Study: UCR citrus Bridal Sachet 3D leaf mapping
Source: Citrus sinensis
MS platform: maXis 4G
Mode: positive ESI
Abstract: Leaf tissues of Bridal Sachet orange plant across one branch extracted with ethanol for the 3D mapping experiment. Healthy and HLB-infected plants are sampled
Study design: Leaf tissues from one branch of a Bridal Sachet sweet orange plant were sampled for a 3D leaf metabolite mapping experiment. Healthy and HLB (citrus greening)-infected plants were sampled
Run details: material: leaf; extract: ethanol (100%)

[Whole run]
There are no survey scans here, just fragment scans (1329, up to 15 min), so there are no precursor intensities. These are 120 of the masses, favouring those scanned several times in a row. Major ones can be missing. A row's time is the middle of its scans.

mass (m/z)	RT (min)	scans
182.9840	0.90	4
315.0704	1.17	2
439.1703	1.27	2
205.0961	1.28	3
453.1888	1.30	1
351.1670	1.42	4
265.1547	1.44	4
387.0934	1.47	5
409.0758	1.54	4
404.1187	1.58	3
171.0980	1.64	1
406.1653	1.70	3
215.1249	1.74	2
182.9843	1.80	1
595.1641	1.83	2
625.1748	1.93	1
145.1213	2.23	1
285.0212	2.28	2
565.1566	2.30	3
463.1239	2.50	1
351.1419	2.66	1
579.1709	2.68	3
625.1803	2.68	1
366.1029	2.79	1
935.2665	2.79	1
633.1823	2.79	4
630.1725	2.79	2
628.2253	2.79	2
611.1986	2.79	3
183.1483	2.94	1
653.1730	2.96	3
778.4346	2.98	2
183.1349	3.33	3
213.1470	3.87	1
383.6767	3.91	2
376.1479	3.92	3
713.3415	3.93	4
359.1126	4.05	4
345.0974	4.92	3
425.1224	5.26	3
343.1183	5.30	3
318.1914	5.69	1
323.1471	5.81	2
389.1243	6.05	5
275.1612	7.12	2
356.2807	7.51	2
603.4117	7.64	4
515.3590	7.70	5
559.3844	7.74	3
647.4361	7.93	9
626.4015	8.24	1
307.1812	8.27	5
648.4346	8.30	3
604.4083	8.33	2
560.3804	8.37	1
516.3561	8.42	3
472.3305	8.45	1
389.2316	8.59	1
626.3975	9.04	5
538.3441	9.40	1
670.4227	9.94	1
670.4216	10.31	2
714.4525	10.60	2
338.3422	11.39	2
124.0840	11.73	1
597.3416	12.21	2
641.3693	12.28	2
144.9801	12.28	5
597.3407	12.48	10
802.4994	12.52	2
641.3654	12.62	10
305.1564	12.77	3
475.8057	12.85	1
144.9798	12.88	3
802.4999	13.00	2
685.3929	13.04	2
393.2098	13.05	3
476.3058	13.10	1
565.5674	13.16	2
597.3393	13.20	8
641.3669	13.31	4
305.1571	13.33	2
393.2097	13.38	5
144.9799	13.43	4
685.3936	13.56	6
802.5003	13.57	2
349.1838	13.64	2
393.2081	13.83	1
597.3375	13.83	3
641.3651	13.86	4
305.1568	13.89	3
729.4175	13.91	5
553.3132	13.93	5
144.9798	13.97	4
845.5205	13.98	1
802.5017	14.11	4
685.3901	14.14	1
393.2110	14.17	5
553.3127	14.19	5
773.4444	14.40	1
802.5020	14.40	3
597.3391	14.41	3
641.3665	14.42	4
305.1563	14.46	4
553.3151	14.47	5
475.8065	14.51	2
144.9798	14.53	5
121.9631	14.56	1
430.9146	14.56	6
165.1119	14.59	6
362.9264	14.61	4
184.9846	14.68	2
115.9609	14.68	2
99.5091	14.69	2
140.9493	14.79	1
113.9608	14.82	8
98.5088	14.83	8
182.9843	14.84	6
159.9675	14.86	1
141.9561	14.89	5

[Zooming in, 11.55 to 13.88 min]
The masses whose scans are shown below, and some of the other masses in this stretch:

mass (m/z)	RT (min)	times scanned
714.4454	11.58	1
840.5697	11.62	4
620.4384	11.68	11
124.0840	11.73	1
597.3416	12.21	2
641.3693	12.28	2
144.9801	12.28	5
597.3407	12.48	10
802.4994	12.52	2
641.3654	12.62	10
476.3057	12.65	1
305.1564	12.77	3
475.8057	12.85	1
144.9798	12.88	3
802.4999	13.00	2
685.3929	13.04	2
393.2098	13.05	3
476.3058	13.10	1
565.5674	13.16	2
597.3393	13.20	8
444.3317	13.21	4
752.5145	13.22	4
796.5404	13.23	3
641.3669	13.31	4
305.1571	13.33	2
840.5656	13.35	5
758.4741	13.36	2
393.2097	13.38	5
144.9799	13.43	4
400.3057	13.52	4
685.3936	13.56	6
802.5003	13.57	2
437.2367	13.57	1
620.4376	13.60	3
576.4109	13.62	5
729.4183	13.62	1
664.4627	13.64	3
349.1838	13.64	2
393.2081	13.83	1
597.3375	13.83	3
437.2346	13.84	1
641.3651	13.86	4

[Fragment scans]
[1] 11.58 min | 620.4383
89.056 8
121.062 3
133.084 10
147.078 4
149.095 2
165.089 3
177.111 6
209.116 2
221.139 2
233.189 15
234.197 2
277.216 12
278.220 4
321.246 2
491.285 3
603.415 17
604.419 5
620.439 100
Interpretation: Ion formula C32H62NO10+; adduct and structure open. Confidence 0.99. Likely class: Benzene and substituted derivatives.
Fragment ions: 149.095 = C10H13O+; 209.116 = C12H17O3+; 221.139 = C10H21O5+; 277.216 = C18H29O2+; 491.285 = C24H43O10+; 620.439 = C32H62NO10+ (precursor)

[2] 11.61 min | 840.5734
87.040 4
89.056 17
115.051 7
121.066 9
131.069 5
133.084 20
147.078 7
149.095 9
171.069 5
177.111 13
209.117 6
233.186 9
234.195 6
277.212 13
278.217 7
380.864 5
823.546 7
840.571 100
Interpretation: Best ion formula, uncertain: C42H82NO15+. This scan alone may not settle the call.

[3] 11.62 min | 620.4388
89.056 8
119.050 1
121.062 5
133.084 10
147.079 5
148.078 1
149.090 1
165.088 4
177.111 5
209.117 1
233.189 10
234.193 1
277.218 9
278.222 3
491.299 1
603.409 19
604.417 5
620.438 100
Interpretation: [M+NH4]+ of C32H58O10; best candidate, uncertain: Igepal CA, CC(C)(C)CC(C)(C)c1ccc(OCCOCCOCCOCCOCCOCCOCCOCCOCCO)cc1. Confidence 0.58. Likely class: Benzene and substituted derivatives.
Structure candidates for C32H58O10 [M+NH4]+, most likely first: Igepal CA, CC(C)(C)CC(C)(C)c1ccc(OCCOCCOCCOCCOCCOCCOCCOCCOCCO)cc1 (0.58); CCCCCCCCc1ccc(OCCOCCOCCOCCOCCOCCOCCOCCOCCO)cc1 (0.13); other (0.29)
Fragment ions: 119.050 = C8H7O+; 147.079 = C10H11O+; 209.117 = C12H17O3+; 277.218 = C18H29O2+; 603.409 = C32H59O10+ loss of NH3; 620.438 = C32H62NO10+ (precursor)

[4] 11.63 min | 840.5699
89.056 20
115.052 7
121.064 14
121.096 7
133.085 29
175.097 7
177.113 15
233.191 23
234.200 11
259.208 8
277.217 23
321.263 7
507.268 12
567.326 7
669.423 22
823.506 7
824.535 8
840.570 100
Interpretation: Ion formula C42H82NO15+; adduct and structure open. This scan alone may not settle the call. Confidence 0.92.
Fragment ions: 115.052 = C9H7+; 175.097 = C8H15O4+; 277.217 = C18H29O2+; 321.263 = C17H37O5+; 824.535 = C41H78NO15+ loss of CH4; 840.570 = C42H82NO15+ (precursor)

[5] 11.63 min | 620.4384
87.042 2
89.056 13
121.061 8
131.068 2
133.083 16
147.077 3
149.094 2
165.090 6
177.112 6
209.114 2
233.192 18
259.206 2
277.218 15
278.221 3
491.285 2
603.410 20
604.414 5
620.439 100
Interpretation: Ion formula C32H62NO10+; adduct and structure open. This scan alone may not settle the call.

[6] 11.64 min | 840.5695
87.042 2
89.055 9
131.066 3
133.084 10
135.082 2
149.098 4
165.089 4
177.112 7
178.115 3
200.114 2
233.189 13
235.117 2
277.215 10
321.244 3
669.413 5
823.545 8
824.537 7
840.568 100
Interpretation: Ion formula C42H82NO15+; adduct and structure open. This scan alone may not settle the call. Confidence 0.92.
Fragment ions: 87.042 = C4H7O2+; 235.117 = C10H19O6+; 277.215 = C18H29O2+; 823.545 = C42H79O15+ loss of NH3; 824.537 = C41H78NO15+ loss of CH4; 840.568 = C42H82NO15+ (precursor)

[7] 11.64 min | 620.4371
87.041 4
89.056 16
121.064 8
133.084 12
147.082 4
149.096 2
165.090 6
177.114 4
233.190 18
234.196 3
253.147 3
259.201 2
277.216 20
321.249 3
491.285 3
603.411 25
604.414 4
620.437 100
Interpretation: [M+NH4]+ of C32H58O10; best candidate, uncertain: Igepal CA, CC(C)(C)CC(C)(C)c1ccc(OCCOCCOCCOCCOCCOCCOCCOCCOCCO)cc1. Confidence 0.57. Likely class: Benzene and substituted derivatives.
Structure candidates for C32H58O10 [M+NH4]+, most likely first: Igepal CA, CC(C)(C)CC(C)(C)c1ccc(OCCOCCOCCOCCOCCOCCOCCOCCOCCO)cc1 (0.57); CCCCCCCCc1ccc(OCCOCCOCCOCCOCCOCCOCCOCCOCCO)cc1 (0.13); other (0.30)
Fragment ions: 149.096 = C10H13O+; 277.216 = C18H29O2+; 491.285 = C24H43O10+; 603.411 = C32H59O10+ loss of NH3; 620.437 = C32H62NO10+ (precursor)

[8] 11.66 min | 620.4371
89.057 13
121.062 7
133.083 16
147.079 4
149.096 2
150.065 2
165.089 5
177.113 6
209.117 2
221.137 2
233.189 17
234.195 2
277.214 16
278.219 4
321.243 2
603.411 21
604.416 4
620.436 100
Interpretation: [M+NH4]+ of C32H58O10; best candidate, uncertain: Igepal CA, CC(C)(C)CC(C)(C)c1ccc(OCCOCCOCCOCCOCCOCCOCCOCCOCCO)cc1. Confidence 0.58. Likely class: Benzene and substituted derivatives.
Structure candidates for C32H58O10 [M+NH4]+, most likely first: Igepal CA, CC(C)(C)CC(C)(C)c1ccc(OCCOCCOCCOCCOCCOCCOCCOCCOCCO)cc1 (0.58); CCCCCCCCc1ccc(OCCOCCOCCOCCOCCOCCOCCOCCOCCO)cc1 (0.13); other (0.29)
Fragment ions: 147.079 = C10H11O+; 149.096 = C10H13O+; 209.117 = C12H17O3+; 221.137 = C10H21O5+; 277.214 = C18H29O2+; 321.243 = C20H33O3+; 603.411 = C32H59O10+ loss of NH3; 620.436 = C32H62NO10+ (precursor)

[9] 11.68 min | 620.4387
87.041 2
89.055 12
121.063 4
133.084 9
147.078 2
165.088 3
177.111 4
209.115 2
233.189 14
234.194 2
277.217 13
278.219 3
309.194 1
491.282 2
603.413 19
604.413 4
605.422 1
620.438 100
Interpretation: [M+NH4]+ of C32H58O10; best candidate, uncertain: Igepal CA, CC(C)(C)CC(C)(C)c1ccc(OCCOCCOCCOCCOCCOCCOCCOCCOCCO)cc1. Confidence 0.58. Likely class: Benzene and substituted derivatives.
Structure candidates for C32H58O10 [M+NH4]+, most likely first: Igepal CA, CC(C)(C)CC(C)(C)c1ccc(OCCOCCOCCOCCOCCOCCOCCOCCOCCO)cc1 (0.58); CCCCCCCCc1ccc(OCCOCCOCCOCCOCCOCCOCCOCCOCCO)cc1 (0.13); other (0.29)
Fragment ions: 209.115 = C12H17O3+; 277.217 = C18H29O2+; 491.282 = C24H43O10+; 603.413 = C32H59O10+ loss of NH3; 620.438 = C32H62NO10+ (precursor)

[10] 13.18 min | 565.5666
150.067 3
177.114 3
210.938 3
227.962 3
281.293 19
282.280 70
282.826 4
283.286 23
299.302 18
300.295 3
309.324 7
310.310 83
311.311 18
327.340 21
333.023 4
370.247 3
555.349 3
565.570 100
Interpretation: [M+H]+ of C36H72N2O2; probably N-[2-(hexadecanoylamino)ethyl]octadecanamide, CCCCCCCCCCCCCCCCCC(=O)NCCNC(=O)CCCCCCCCCCCCCCC or a near isomer. Confidence 0.71.
Fragment ions: 281.293 = C18H37N2+; 282.280 = C18H36NO+; 299.302 = C18H39N2O+; 309.324 = C20H41N2+; 310.310 = C20H40NO+; 565.570 = C36H73N2O2+ (precursor)

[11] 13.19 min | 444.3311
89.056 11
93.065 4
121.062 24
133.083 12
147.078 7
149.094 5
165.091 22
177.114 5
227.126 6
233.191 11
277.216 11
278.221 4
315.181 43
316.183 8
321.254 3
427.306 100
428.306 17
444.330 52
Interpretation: Likely CC(C)(C)CC(C)(C)c1ccc(OCCOCCOCCOCCOCCO)cc1 (C24H42O6, [M+NH4]+). Confidence 0.73. Likely class: Benzene and substituted derivatives.
Structure candidates for C24H42O6 [M+NH4]+, most likely first: CC(C)(C)CC(C)(C)c1ccc(OCCOCCOCCOCCOCCO)cc1 (0.73); CCCCCC(C)(C)c1ccc(OCCOCCOCCOCCOCCO)cc1 (0.05); other (0.22)
Fragment ions: 149.094 = C10H13O+; 227.126 = C12H19O4+; 315.181 = C16H27O6+ (piece *c1ccc(OCCOCCOCCOCCOCCO)cc1); 427.306 = C24H43O6+ loss of NH3; 444.330 = C24H46NO6+ (precursor)

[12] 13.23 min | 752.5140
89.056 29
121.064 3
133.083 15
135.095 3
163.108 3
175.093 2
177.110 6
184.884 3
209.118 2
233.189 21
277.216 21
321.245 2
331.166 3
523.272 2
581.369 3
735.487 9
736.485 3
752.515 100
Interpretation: Ion C38H74NO13+, likely [M+NH4]+ of C38H70O13; structure open. Confidence 0.93.
Structure candidates for C38H70O13 [M+NH4]+, most likely first: CC(C)(C)CC(C)(C)c1ccc(OCCOCCOCCOCCOCCOCCOCCOCCOCCOCCOCCOCCO)cc1 (0.55); CCCCCCCCc1ccc(OCCOCCOCCOCCOCCOCCOCCOCCOCCOCCOCCOCCO)cc1 (0.08); other (0.37)
Fragment ions: 209.118 = C12H17O3+; 277.216 = C18H29O2+; 331.166 = C23H23O2+; 523.272 = C24H43O12+; 735.487 = C38H71O13+ loss of NH3; 736.485 = C37H70NO13+ loss of CH4; 752.515 = C38H74NO13+ (precursor)

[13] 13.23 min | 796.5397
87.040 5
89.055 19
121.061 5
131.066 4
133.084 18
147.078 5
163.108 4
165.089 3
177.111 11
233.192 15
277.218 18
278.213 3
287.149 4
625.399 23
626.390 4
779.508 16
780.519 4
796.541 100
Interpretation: Best ion formula, uncertain: C40H78NO14+. Confidence 0.61.
Structure candidates for C40H74O14 [M+NH4]+, most likely first: Triton X-100.13, CC(C)(C)CC(C)(C)c1ccc(OCCOCCOCCOCCOCCOCCOCCOCCOCCOCCOCCOCCOCCO)cc1 (0.15); CCCCCCCCc1ccc(OCCOCCOCCOCCOCCOCCOCCOCCOCCOCCOCCOCCOCCO)cc1 (0.12); other (0.73)
Fragment ions: 277.218 = C18H29O2+; 278.213 = C17H28NO2+; 287.149 = C14H23O6+; 779.508 = C40H75O14+ loss of NH3; 796.541 = C40H78NO14+ (precursor)

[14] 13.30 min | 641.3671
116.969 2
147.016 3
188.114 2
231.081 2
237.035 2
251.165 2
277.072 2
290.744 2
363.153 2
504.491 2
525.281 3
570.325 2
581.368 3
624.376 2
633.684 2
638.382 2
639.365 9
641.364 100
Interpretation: Ion formula C32H58KO10+; adduct and structure open. This ion alone may not settle the call.

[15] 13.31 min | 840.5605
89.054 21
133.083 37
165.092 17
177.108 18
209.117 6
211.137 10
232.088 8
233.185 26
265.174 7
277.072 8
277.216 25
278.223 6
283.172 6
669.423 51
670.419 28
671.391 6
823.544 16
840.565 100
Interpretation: Best ion formula, uncertain: C42H82NO15+. This scan alone may not settle the call.

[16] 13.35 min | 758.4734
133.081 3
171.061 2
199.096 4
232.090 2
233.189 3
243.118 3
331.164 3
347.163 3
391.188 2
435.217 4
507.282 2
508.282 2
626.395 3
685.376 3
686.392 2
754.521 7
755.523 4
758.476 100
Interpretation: Best ion formula, uncertain: C32H72NO18+. This ion alone may not settle the call.

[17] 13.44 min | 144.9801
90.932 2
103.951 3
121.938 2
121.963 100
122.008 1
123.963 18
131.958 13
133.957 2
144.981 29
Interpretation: Likely inorganic or metal-containing ion. This scan alone may not settle the call. Confidence 0.50.

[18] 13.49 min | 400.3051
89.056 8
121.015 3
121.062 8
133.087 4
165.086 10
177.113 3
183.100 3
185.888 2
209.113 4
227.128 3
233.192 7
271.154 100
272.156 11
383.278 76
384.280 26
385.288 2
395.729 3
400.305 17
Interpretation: [M+NH4]+ of C22H38O5; best candidate, uncertain: Triton X-45(n=4), CC(C)(C)CC(C)(C)c1ccc(OCCOCCOCCOCCO)cc1. Confidence 0.52. Likely class: Benzene and substituted derivatives. This scan alone may not settle the call.
Structure candidates for C22H38O5 [M+NH4]+, most likely first: Triton X-45(n=4), CC(C)(C)CC(C)(C)c1ccc(OCCOCCOCCOCCO)cc1 (0.52); other (0.48)
Fragment ions: 271.154 = C14H23O5+; 383.278 = C22H39O5+ loss of NH3; 400.305 = C22H42NO5+ (precursor)

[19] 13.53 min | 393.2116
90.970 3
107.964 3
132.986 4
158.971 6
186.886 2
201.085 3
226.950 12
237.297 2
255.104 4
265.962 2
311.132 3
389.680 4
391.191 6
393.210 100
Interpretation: Ion formula C16H34NaO9+; adduct and structure open. This ion alone may not settle the call.

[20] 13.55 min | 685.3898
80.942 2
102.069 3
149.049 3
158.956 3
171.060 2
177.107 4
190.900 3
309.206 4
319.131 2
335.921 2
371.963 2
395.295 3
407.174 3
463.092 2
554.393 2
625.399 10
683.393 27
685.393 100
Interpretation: Ion formula C34H62KO11+; adduct and structure open. This ion alone may not settle the call.

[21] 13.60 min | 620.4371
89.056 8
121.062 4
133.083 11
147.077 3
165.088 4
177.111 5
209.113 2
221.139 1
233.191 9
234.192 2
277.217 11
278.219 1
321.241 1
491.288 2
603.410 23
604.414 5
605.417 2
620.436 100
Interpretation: [M+NH4]+ of C32H58O10; best candidate, uncertain: Igepal CA, CC(C)(C)CC(C)(C)c1ccc(OCCOCCOCCOCCOCCOCCOCCOCCOCCO)cc1. Confidence 0.60. Likely class: Benzene and substituted derivatives.
Structure candidates for C32H58O10 [M+NH4]+, most likely first: Igepal CA, CC(C)(C)CC(C)(C)c1ccc(OCCOCCOCCOCCOCCOCCOCCOCCOCCO)cc1 (0.60); CCCCCCCCc1ccc(OCCOCCOCCOCCOCCOCCOCCOCCOCCO)cc1 (0.13); other (0.27)
Fragment ions: 221.139 = C10H21O5+; 277.217 = C18H29O2+; 321.241 = C20H33O3+; 603.410 = C32H59O10+ loss of NH3; 620.436 = C32H62NO10+ (precursor)

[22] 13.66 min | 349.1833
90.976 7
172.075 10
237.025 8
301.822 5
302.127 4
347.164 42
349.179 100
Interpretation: Ion formula C14H30NaO8+; adduct and structure open. This ion alone may not settle the call.

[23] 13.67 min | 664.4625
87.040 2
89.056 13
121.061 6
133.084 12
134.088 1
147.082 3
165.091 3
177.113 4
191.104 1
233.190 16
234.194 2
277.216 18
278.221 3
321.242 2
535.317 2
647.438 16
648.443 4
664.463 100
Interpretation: [M+NH4]+ of C34H62O11; best candidate, uncertain: Oxtoxynol-10, CC(C)(C)CC(C)(C)c1ccc(OCCOCCOCCOCCOCCOCCOCCOCCOCCOCCO)cc1. Confidence 0.58.
Structure candidates for C34H62O11 [M+NH4]+, most likely first: Oxtoxynol-10, CC(C)(C)CC(C)(C)c1ccc(OCCOCCOCCOCCOCCOCCOCCOCCOCCOCCO)cc1 (0.58); CCCCCCCCc1ccc(OCCOCCOCCOCCOCCOCCOCCOCCOCCOCCO)cc1 (0.10); CCCCCC(C)(C)c1ccc(OCCOCCOCCOCCOCCOCCOCCOCCOCCOCCO)cc1 (0.04); other (0.28)
Fragment ions: 277.216 = C18H29O2+; 321.242 = C20H33O3+; 647.438 = C34H63O11+ loss of NH3; 664.463 = C34H66NO11+ (precursor)

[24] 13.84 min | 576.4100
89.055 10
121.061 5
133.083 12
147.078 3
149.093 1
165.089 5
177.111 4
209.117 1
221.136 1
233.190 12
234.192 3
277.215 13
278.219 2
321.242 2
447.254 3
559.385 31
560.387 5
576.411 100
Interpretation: Likely Anapoe-X-114, CC(C)(C)CC(C)(C)c1ccc(OCCOCCOCCOCCOCCOCCOCCOCCO)cc1 (C30H54O9, [M+NH4]+). Confidence 0.75.
Structure candidates for C30H54O9 [M+NH4]+, most likely first: Anapoe-X-114, CC(C)(C)CC(C)(C)c1ccc(OCCOCCOCCOCCOCCOCCOCCOCCO)cc1 (0.75); CCCCCCCCc1ccc(OCCOCCOCCOCCOCCOCCOCCOCCO)cc1 (0.04); other (0.21)
Fragment ions: 209.117 = C12H17O3+; 277.215 = C18H29O2+ (piece *CCOCCOc1ccc(C(C)(C)CC(C)(C)C)cc1); 447.254 = C22H39O9+ (piece *c1ccc(OCCOCCOCCOCCOCCOCCOCCOCCO)cc1); 559.385 = C30H55O9+ loss of NH3; 576.411 = C30H58NO9+ (precursor)

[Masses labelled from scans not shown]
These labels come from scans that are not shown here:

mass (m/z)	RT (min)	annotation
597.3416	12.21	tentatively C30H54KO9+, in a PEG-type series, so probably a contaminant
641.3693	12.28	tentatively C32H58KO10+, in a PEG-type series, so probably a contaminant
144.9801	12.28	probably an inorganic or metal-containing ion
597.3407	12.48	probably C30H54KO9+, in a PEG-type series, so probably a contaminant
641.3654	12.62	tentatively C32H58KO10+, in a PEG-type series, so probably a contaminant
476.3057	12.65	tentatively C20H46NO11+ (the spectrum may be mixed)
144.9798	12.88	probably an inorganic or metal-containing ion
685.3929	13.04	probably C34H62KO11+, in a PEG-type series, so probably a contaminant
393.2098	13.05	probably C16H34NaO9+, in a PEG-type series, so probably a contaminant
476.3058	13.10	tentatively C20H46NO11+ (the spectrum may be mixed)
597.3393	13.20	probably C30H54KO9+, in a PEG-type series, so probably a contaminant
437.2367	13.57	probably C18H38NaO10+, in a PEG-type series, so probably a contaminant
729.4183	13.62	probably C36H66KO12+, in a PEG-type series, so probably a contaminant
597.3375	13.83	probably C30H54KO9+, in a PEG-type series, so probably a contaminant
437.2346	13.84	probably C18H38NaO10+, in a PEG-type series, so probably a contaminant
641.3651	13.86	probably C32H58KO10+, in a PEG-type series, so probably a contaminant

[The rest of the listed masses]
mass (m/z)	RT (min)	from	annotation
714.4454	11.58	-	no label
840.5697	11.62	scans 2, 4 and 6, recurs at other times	tentatively C42H82NO15+ (perhaps background, or a peak's tail)
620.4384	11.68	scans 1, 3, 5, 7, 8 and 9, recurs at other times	tentatively Igepal CA, C32H58O10 [M+NH4]+, usually a lab contaminant (perhaps background, or a peak's tail)
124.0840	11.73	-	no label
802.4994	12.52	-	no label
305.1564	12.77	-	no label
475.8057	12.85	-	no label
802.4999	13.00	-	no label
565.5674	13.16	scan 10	likely N-[2-(hexadecanoylamino)ethyl]octadecanamide or an isomer, C36H72N2O2 [M+H]+, usually a lab contaminant
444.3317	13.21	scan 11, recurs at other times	likely CC(C)(C)CC(C)(C)c1ccc(OCCOCCOCCOCCOCCO)cc1, C24H42O6 [M+NH4]+, usually a lab contaminant (perhaps background, or a peak's tail)
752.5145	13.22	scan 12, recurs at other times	probably C38H70O13 [M+NH4]+ (perhaps background, or a peak's tail)
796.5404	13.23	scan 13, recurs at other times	tentatively C40H78NO14+ (perhaps background, or a peak's tail)
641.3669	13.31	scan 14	probably C32H58KO10+, in a PEG-type series, so probably a contaminant
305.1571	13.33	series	likely an ethoxylated polymer, in a series 44.026 Da apart in neutral mass
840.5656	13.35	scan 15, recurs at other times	tentatively C42H82NO15+ (perhaps background, or a peak's tail)
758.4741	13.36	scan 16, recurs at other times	tentatively C32H72NO18+ (perhaps background, or a peak's tail)
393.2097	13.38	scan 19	probably C16H34NaO9+, in a PEG-type series, so probably a contaminant
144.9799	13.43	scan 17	probably an inorganic or metal-containing ion
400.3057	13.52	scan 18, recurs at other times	tentatively Triton X-45(n=4), C22H38O5 [M+NH4]+, usually a lab contaminant (perhaps background, or a peak's tail)
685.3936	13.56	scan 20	probably C34H62KO11+, in a PEG-type series, so probably a contaminant
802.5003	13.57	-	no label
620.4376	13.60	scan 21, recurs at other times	tentatively Igepal CA, C32H58O10 [M+NH4]+, usually a lab contaminant (perhaps background, or a peak's tail)
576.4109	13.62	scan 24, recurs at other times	likely Anapoe-X-114, C30H54O9 [M+NH4]+, usually a lab contaminant (perhaps background, or a peak's tail)
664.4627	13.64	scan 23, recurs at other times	tentatively Oxtoxynol-10, C34H62O11 [M+NH4]+, usually a lab contaminant (perhaps background, or a peak's tail)
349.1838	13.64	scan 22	probably C14H30NaO8+, in a PEG-type series, so probably a contaminant
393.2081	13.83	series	likely an ethoxylated polymer, in a series 44.026 Da apart in neutral mass